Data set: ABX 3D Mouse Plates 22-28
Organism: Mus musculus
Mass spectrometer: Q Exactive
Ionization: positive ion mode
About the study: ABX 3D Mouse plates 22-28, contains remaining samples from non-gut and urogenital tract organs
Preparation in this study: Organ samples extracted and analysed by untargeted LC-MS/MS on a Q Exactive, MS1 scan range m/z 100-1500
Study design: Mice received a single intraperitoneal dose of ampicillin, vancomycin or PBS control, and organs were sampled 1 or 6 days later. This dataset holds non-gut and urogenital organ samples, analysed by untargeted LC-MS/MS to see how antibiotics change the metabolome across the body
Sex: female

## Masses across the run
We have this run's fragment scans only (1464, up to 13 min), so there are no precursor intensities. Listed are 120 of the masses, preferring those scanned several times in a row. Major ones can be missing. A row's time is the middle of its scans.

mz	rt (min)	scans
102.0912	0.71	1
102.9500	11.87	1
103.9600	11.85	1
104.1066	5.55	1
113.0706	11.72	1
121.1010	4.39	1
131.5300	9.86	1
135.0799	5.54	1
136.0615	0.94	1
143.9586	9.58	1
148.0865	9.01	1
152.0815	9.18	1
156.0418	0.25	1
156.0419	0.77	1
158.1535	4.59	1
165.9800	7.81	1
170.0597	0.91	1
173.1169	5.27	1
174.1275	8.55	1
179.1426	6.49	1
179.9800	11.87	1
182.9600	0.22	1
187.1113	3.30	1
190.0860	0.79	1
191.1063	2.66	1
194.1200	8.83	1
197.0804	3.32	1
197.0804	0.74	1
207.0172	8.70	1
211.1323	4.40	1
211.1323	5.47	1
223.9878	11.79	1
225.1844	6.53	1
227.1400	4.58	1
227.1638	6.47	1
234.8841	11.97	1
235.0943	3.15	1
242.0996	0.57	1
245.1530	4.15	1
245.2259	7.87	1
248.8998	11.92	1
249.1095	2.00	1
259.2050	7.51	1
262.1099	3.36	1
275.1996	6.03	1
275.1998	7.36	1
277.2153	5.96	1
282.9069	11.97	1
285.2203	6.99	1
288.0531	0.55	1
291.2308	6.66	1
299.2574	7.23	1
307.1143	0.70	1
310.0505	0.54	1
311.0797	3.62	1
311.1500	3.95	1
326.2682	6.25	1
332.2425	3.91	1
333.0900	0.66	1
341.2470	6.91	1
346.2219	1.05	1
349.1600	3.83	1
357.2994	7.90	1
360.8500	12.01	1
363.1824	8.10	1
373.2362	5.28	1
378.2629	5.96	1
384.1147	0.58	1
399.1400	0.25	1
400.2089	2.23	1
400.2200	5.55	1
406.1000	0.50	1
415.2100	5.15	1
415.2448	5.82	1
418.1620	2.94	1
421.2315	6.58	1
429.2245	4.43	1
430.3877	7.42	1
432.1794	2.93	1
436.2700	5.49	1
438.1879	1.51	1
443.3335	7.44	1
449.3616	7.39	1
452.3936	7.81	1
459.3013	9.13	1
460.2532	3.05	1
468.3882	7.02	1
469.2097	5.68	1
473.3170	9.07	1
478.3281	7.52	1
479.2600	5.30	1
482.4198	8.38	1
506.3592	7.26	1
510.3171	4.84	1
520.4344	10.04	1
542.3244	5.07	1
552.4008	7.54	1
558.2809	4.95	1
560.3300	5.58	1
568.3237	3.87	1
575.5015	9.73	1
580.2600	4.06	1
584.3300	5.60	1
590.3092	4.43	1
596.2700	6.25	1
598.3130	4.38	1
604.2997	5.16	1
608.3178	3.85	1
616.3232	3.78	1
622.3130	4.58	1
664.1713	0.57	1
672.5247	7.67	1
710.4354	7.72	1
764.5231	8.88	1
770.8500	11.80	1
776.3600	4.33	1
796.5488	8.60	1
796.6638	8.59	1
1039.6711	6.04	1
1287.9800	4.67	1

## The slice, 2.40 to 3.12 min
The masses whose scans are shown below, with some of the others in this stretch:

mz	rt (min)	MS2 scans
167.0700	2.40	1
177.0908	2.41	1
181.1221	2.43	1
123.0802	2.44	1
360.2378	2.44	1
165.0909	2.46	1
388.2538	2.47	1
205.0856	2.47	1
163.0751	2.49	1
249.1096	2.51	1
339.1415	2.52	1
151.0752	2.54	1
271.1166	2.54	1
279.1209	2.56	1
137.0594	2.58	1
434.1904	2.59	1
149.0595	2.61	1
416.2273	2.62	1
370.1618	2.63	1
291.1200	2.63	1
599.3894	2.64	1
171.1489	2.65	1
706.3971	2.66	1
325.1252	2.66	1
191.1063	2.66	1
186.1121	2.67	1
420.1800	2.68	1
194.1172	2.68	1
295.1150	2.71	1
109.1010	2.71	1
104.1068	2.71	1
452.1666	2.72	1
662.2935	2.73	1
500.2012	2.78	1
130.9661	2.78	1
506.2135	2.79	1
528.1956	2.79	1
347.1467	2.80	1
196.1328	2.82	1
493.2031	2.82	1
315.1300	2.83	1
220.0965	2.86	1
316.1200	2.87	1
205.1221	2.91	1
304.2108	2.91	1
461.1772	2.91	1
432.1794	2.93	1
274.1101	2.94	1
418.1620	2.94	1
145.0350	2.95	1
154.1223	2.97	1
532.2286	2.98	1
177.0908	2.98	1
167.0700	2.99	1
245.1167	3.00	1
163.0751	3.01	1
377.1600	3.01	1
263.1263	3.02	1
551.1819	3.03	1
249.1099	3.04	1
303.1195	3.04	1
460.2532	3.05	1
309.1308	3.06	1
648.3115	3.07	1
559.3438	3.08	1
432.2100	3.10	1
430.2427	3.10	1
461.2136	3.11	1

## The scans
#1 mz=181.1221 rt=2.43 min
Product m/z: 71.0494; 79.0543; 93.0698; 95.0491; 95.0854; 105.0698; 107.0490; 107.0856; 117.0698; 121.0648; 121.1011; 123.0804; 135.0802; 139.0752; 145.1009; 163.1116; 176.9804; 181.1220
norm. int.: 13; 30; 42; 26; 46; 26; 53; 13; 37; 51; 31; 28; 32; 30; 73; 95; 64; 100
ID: Ion C11H17O2+, likely [M+H]+ of C11H16O2; structure open.
Annotated peaks:
181.1220 C11H17O2+ (precursor)
163.1116 C11H15O+
145.1009 C11H13+
139.0752 C8H11O2+
135.0802 C9H11O+
123.0804 C8H11O+
121.1011 C9H13+
121.0648 C8H9O+
117.0698 C9H9+
107.0856 C8H11+
107.0490 C7H7O+
105.0698 C8H9+
95.0854 C7H11+
95.0491 C6H7O+
93.0698 C7H9+
79.0543 C6H7+
71.0494 C4H7O+

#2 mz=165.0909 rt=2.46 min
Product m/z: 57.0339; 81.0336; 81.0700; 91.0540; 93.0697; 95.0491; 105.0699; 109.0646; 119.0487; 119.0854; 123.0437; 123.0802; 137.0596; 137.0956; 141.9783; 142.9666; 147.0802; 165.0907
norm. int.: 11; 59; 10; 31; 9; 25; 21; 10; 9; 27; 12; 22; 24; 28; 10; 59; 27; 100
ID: The ion is C10H13O2+.
Annotated peaks:
165.0907 C10H13O2+ (precursor)
147.0802 C10H11O+
137.0956 C9H13O+
137.0596 C8H9O2+
123.0802 C8H11O+
123.0437 C7H7O2+
119.0854 C9H11+
119.0487 C8H7O+
109.0646 C7H9O+
105.0699 C8H9+
95.0491 C6H7O+
93.0697 C7H9+
91.0540 C7H7+
81.0700 C6H9+
81.0336 C5H5O+
57.0339 C3H5O+

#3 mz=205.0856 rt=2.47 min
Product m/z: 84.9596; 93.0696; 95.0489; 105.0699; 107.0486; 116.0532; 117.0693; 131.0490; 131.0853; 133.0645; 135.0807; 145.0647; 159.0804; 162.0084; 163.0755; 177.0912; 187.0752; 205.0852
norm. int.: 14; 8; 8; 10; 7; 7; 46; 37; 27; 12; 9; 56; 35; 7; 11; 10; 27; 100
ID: The ion is C12H13O3+.
Annotated peaks:
205.0852 C12H13O3+ (precursor)
187.0752 C12H11O2+
177.0912 C11H13O2+
163.0755 C10H11O2+
159.0804 C11H11O+
145.0647 C10H9O+
135.0807 C9H11O+
133.0645 C9H9O+
131.0853 C10H11+
131.0490 C9H7O+
117.0693 C9H9+
107.0486 C7H7O+
105.0699 C8H9+
95.0489 C6H7O+
93.0696 C7H9+

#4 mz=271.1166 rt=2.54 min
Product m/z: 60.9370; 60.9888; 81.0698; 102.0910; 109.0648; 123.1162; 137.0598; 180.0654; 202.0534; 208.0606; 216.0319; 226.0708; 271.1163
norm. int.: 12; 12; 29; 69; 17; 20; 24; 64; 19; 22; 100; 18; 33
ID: Neutral losses: C6H10O5 to 109.0648. Fragments with one fitting formula: 137.0598 C8H9O2+, 123.1162 C9H15+, 109.0648 C7H9O+, 102.0910 C5H12NO+, 81.0698 C6H9+. No confident formula. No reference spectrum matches.

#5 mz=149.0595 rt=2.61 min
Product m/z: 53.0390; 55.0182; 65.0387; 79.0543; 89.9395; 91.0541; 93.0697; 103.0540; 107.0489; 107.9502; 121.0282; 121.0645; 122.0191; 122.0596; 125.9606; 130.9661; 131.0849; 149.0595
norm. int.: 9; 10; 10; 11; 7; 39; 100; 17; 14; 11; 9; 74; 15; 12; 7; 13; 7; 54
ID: The ion is C9H9O2+.
Annotated peaks:
149.0595 C9H9O2+ (precursor)
121.0645 C8H9O+
121.0282 C7H5O2+
107.0489 C7H7O+
103.0540 C8H7+
93.0697 C7H9+
91.0541 C7H7+
79.0543 C6H7+
65.0387 C5H5+
55.0182 C3H3O+
53.0390 C4H5+

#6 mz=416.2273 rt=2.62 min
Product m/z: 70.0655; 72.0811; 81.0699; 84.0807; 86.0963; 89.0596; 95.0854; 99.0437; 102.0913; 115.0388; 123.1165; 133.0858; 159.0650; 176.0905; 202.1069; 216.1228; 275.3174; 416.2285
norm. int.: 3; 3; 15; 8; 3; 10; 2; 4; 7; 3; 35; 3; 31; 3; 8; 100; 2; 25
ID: Ion C20H34NO8+, likely [M+H]+ of C20H33NO8; structure open.
Possible structures for C20H33NO8 [M+H]+ (probability):
COC(=O)CCC(=O)OCCN1C(C)(C)CC(OC(=O)CCC(=O)O)CC1(C)C (in silico): 13%
not listed: 87%
Annotated peaks:
416.2285 C20H34NO8+ (precursor)
216.1228 C10H18NO4+
202.1069 C9H16NO4+
159.0650 C7H11O4+
123.1165 C9H15+
102.0913 C5H12NO+
89.0596 C4H9O2+
84.0807 C5H10N+
81.0699 C6H9+

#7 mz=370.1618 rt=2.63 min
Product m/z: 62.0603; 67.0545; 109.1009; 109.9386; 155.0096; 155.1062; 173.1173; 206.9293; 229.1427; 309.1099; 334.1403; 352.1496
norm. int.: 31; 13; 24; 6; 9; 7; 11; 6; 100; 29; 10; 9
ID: A weak lead: LPE 9:1;O, C14H28NO8P, [M+H]+.
Annotated peaks:
334.1403 C14H25NO6P+
309.1099 C12H22O7P+
229.1427 C12H21O4+
173.1173 C9H17O3+
155.1062 C9H15O2+
155.0096 C3H8O5P+
109.1009 C8H13+
67.0545 C5H7+
62.0603 C2H8NO+

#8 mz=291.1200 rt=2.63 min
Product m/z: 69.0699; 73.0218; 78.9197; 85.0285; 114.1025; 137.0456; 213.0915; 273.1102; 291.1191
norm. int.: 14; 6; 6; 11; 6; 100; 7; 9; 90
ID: Ion formula probably C14H20NaO5+. Another ion of the same compound would help confirm this.

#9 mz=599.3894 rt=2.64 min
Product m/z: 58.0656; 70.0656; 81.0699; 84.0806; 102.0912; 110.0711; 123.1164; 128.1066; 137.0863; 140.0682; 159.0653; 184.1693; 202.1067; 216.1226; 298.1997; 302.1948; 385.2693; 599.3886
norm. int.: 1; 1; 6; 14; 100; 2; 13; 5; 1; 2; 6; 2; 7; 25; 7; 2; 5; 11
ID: Fragments with one fitting formula: 128.1066 C7H14NO+, 123.1164 C9H15+, 102.0912 C5H12NO+, 84.0806 C5H10N+, 81.0699 C6H9+. Ranked ion formulas (unconfirmed): C31H55N2O9+ 0.41. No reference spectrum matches.

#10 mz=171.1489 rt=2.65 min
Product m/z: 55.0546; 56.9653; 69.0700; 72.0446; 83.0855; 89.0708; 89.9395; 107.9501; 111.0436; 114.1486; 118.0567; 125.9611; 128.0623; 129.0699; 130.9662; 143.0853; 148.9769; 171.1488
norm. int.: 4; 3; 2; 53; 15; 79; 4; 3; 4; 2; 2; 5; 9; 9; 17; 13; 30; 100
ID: [M+H]+ of C9H18N2O; best candidate, uncertain: 3-Cyclohexyl-1,1-dimethylurea, CN(C)C(=O)NC1CCCCC1.
Possible structures for C9H18N2O [M+H]+ (probability):
3-Cyclohexyl-1,1-dimethylurea, CN(C)C(=O)NC1CCCCC1: 57%
not listed: 43%
Annotated peaks:
171.1488 C9H19N2O+ (precursor)
89.0708 C3H9N2O+
83.0855 C6H11+
72.0446 C3H6NO+
55.0546 C4H7+

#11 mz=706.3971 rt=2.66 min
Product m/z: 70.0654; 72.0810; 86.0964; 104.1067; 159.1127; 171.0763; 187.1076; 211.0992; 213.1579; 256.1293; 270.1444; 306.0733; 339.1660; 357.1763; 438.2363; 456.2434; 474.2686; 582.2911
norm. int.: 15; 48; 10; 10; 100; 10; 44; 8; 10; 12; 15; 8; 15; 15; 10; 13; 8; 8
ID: Ion formula probably C30H56N7O12+. This scan alone may not settle the call.
Possible structures for C30H55N7O12 [M+H]+ (probability):
CC(C)CC(NC(=O)C(NC(=O)C(CO)NC(=O)C(NC(=O)C(NC(=O)C(N)CO)C(C)C)C(C)O)C(C)C)C(=O)NC(C(=O)O)C(C)O (in silico): 11%
not listed: 89%
Annotated peaks:
474.2686 C23H40NO9+
306.0733 C14H8N7O2+
270.1444 C12H20N3O4+
187.1076 C8H15N2O3+
171.0763 C7H11N2O3+
159.1127 C7H15N2O2+
104.1067 C5H14NO+
86.0964 C5H12N+
72.0810 C4H10N+
70.0654 C4H8N+

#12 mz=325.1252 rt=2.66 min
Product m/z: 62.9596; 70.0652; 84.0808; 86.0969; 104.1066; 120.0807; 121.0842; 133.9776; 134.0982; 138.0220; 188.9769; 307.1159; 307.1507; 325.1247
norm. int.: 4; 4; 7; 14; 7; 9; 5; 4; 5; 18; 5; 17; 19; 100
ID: Neutral losses: H2O to 307.1159. Fragments with one fitting formula: 120.0807 C8H10N+, 104.1066 C5H14NO+, 86.0969 C5H12N+, 84.0808 C5H10N+, 70.0652 C4H8N+. No confident formula. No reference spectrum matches.

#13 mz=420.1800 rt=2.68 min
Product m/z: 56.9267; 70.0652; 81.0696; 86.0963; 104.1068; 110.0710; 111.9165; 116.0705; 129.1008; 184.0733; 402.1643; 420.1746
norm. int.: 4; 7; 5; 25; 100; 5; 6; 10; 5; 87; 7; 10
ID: Fragments with one fitting formula: 116.0705 C5H10NO2+, 110.0710 C5H8N3+, 104.1068 C5H14NO+, 86.0963 C5H12N+, 70.0652 C4H8N+. No confident formula. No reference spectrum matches.

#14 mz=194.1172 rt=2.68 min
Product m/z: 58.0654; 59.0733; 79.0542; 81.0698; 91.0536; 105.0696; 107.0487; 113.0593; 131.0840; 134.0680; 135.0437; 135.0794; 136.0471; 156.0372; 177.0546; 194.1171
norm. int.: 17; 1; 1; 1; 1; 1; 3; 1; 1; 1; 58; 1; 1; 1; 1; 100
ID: [M]+ of C11H16NO2; best candidate, uncertain: (4-carboxyphenyl)methyl-trimethylazanium, C[N+](C)(C)Cc1ccc(C(=O)O)cc1.
Possible structures for C11H16NO2 [M]+ (probability):
(4-carboxyphenyl)methyl-trimethylazanium, C[N+](C)(C)Cc1ccc(C(=O)O)cc1: 57%
(3-carboxyphenyl)methyl-trimethylazanium, C[N+](C)(C)Cc1cccc(C(=O)O)c1: 6%
not listed: 37%
Annotated peaks:
194.1171 C11H16NO2+ (precursor)
135.0437 C8H7O2+
107.0487 C7H7O+
58.0654 C3H8N+

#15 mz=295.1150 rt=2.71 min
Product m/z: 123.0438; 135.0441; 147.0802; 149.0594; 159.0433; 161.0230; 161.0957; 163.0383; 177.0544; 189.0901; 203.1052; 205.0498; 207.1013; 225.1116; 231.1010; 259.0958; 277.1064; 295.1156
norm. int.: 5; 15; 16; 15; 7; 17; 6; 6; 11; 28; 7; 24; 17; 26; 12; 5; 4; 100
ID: Fragments with one fitting formula: 123.0438 C7H7O2+. Ranked ion formulas (unconfirmed): C13H20NaO6+ 0.14. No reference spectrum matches.

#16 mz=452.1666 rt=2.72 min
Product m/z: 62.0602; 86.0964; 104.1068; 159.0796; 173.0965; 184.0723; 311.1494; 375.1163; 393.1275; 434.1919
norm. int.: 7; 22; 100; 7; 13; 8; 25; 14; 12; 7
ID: Neutral losses: C2H8NO4P to 311.1494. Fragments with one fitting formula: 104.1068 C5H14NO+, 86.0964 C5H12N+, 62.0602 C2H8NO+. No confident formula. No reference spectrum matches.

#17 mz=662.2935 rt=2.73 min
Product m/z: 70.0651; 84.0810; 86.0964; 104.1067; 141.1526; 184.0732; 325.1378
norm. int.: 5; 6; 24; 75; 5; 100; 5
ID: Fragments with one fitting formula: 104.1067 C5H14NO+, 86.0964 C5H12N+, 84.0810 C5H10N+. Ranked ion formulas (unconfirmed): C37H44NO10+ 0.29. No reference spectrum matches.

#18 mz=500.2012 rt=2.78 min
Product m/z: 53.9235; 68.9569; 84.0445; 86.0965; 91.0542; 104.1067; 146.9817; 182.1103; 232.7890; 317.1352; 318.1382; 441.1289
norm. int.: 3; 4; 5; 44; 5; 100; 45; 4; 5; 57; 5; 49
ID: Neutral losses: C3H9N to 441.1289. Fragments with one fitting formula: 104.1067 C5H14NO+, 86.0965 C5H12N+. No confident formula. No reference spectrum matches.

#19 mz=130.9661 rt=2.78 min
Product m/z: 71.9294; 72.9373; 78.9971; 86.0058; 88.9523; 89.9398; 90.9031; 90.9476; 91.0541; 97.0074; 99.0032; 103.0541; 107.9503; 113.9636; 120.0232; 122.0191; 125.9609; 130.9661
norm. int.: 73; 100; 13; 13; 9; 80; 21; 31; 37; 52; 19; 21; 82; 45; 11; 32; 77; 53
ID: Probably not a sample metabolite as such: iron adduct ion, FeC2H5NO2+.

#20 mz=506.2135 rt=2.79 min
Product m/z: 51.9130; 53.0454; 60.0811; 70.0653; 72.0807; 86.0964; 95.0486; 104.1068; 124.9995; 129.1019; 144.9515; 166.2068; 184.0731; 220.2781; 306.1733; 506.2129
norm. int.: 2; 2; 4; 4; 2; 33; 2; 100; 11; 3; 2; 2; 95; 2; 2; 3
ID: Ranked ion formulas (unconfirmed): C27H33NNaO7+ 0.54; C22H37NO10P+ 0.45. If right, neutral C27H33NO7, [M+Na]+. Assuming C27H33NNaO7+: peaks explained: 104.1068 C5H14NO+, 86.0964 C5H12N+, 70.0653 C4H8N+. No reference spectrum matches.

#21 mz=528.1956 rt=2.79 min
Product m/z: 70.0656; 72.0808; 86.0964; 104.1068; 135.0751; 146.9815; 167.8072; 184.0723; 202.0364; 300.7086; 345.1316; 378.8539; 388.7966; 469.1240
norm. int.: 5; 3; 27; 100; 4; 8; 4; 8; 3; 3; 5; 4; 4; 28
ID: Neutral losses: C3H9N to 469.1240. Fragments with one fitting formula: 104.1068 C5H14NO+, 86.0964 C5H12N+. Ranked ion formulas (unconfirmed): C22H36NNaO10P+ 0.35. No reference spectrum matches.

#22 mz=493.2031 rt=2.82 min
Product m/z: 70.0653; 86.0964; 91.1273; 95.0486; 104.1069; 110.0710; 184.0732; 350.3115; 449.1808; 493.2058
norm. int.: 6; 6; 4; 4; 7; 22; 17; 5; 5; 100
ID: Fragments with one fitting formula: 110.0710 C5H8N3+, 104.1069 C5H14NO+, 86.0964 C5H12N+, 70.0653 C4H8N+. No confident formula. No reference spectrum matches.

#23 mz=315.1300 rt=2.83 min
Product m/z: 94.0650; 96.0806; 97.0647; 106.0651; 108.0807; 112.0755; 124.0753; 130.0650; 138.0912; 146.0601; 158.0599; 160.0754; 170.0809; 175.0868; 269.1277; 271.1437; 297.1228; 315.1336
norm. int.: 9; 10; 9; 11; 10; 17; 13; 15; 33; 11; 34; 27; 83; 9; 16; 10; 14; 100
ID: Fragments with one fitting formula: 170.0809 C8H12NO3+, 138.0912 C8H12NO+, 130.0650 C9H8N+, 124.0753 C7H10NO+, 112.0755 C6H10NO+, 108.0807 C7H10N+, 106.0651 C7H8N+, 97.0647 C6H9O+, 96.0806 C6H10N+, 94.0650 C6H8N+. No confident formula. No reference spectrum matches.

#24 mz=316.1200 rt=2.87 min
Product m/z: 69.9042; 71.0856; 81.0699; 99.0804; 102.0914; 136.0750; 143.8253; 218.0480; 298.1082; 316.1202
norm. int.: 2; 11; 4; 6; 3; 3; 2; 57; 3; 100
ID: Ion C17H19ClN3O+, likely [M+H]+ of C17H18ClN3O; structure open. This scan alone may not settle the call.
Annotated peaks:
316.1202 C17H19ClN3O+ (precursor)
218.0480 C11H9ClN3+
136.0750 C8H10NO+
102.0914 C5H12NO+
99.0804 C6H11O+
81.0699 C6H9+
71.0856 C5H11+

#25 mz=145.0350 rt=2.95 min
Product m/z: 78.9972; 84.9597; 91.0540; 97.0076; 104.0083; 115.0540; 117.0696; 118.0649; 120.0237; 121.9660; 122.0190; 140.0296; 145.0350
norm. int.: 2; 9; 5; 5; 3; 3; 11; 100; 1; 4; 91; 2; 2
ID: No confident formula. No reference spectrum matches.

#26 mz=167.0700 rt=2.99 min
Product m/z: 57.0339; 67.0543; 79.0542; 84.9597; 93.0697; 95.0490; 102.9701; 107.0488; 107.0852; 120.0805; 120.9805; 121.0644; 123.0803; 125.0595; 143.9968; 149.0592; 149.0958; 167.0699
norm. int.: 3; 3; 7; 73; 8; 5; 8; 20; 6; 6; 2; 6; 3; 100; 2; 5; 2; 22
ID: The ion is C9H11O3+.
Annotated peaks:
167.0699 C9H11O3+ (precursor)
149.0592 C9H9O2+
125.0595 C7H9O2+
121.0644 C8H9O+
107.0488 C7H7O+
95.0490 C6H7O+
93.0697 C7H9+
79.0542 C6H7+

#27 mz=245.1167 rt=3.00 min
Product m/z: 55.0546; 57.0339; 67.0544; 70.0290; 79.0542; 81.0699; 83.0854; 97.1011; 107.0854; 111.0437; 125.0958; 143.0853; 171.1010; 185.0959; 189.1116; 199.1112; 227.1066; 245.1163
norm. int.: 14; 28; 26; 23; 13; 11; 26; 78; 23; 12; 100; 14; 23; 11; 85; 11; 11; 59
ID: The ion is C15H17O3+.
Annotated peaks:
245.1163 C15H17O3+ (precursor)
227.1066 C15H15O2+
199.1112 C14H15O+
185.0959 C13H13O+
143.0853 C11H11+
125.0958 C8H13O+
111.0437 C6H7O2+
107.0854 C8H11+
97.1011 C7H13+
83.0854 C6H11+
81.0699 C6H9+
79.0542 C6H7+
67.0544 C5H7+
57.0339 C3H5O+
55.0546 C4H7+

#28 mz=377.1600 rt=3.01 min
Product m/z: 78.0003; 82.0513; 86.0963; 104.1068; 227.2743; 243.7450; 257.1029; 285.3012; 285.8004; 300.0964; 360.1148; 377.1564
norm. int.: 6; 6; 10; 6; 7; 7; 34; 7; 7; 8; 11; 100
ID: Fragments with one fitting formula: 104.1068 C5H14NO+, 86.0963 C5H12N+. No confident formula. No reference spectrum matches.

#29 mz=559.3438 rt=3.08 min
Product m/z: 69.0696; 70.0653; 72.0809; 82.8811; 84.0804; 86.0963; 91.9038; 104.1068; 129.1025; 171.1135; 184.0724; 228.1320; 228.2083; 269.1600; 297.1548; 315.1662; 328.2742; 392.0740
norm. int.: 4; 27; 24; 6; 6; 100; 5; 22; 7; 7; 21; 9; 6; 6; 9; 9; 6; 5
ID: Ion formula probably C25H47N6O8+. This spectrum alone may not be enough to confirm it.
Annotated peaks:
328.2742 C21H34N3+
315.1662 C13H23N4O5+
171.1135 C8H15N2O2+
129.1025 C6H13N2O+
104.1068 C5H14NO+
86.0963 C5H12N+
84.0804 C5H10N+
72.0809 C4H10N+
70.0653 C4H8N+
69.0696 C5H9+

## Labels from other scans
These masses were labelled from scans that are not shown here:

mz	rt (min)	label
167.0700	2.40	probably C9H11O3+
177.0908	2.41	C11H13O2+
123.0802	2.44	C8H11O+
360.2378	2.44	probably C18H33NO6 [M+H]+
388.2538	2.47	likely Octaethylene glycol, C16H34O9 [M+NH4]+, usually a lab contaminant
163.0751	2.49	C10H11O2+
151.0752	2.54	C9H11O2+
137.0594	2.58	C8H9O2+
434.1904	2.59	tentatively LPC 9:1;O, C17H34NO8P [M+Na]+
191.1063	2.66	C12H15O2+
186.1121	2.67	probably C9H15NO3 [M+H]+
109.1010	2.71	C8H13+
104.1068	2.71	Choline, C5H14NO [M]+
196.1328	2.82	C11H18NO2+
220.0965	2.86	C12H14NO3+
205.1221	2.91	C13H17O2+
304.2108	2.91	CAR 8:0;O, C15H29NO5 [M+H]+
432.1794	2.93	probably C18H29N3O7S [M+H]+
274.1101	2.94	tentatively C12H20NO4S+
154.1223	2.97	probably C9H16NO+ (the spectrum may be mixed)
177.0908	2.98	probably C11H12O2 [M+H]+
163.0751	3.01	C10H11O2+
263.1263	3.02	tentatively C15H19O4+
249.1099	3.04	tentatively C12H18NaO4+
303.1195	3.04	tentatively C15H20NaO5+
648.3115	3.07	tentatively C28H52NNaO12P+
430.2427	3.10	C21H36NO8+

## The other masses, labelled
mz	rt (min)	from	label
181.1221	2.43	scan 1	probably C11H16O2 [M+H]+
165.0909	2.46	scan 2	C10H13O2+
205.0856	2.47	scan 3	C12H13O3+
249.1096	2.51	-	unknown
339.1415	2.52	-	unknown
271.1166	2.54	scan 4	unknown
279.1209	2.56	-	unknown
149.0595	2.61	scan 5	C9H9O2+
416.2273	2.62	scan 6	probably C20H33NO8 [M+H]+
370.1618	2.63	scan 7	tentatively LPE 9:1;O, C14H28NO8P [M+H]+
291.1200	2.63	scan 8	tentatively C14H20NaO5+
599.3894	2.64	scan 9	unknown
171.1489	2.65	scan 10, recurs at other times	tentatively 3-Cyclohexyl-1,1-dimethylurea, C9H18N2O [M+H]+ (perhaps background, or a peak's tail)
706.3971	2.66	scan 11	tentatively C30H56N7O12+
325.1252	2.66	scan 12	unknown
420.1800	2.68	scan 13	unknown
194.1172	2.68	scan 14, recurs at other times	tentatively (4-carboxyphenyl)methyl-trimethylazanium, C11H16NO2 [M]+, usually a lab contaminant (perhaps background, or a peak's tail)
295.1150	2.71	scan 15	unknown
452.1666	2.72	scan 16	unknown
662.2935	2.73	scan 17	unknown
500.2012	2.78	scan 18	unknown
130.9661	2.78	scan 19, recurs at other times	probably an iron adduct ion (perhaps background, or a peak's tail)
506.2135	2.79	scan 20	unknown
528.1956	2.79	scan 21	unknown
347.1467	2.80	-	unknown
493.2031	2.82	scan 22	unknown
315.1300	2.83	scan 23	unknown
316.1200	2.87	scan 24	probably C17H18ClN3O [M+H]+
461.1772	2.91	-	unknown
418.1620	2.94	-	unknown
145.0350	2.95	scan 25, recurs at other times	unknown (perhaps background, or a peak's tail)
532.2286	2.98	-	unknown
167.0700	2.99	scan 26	C9H11O3+
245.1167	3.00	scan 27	C15H17O3+
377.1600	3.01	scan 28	unknown
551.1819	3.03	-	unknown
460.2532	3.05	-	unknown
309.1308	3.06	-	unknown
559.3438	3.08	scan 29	tentatively C25H47N6O8+
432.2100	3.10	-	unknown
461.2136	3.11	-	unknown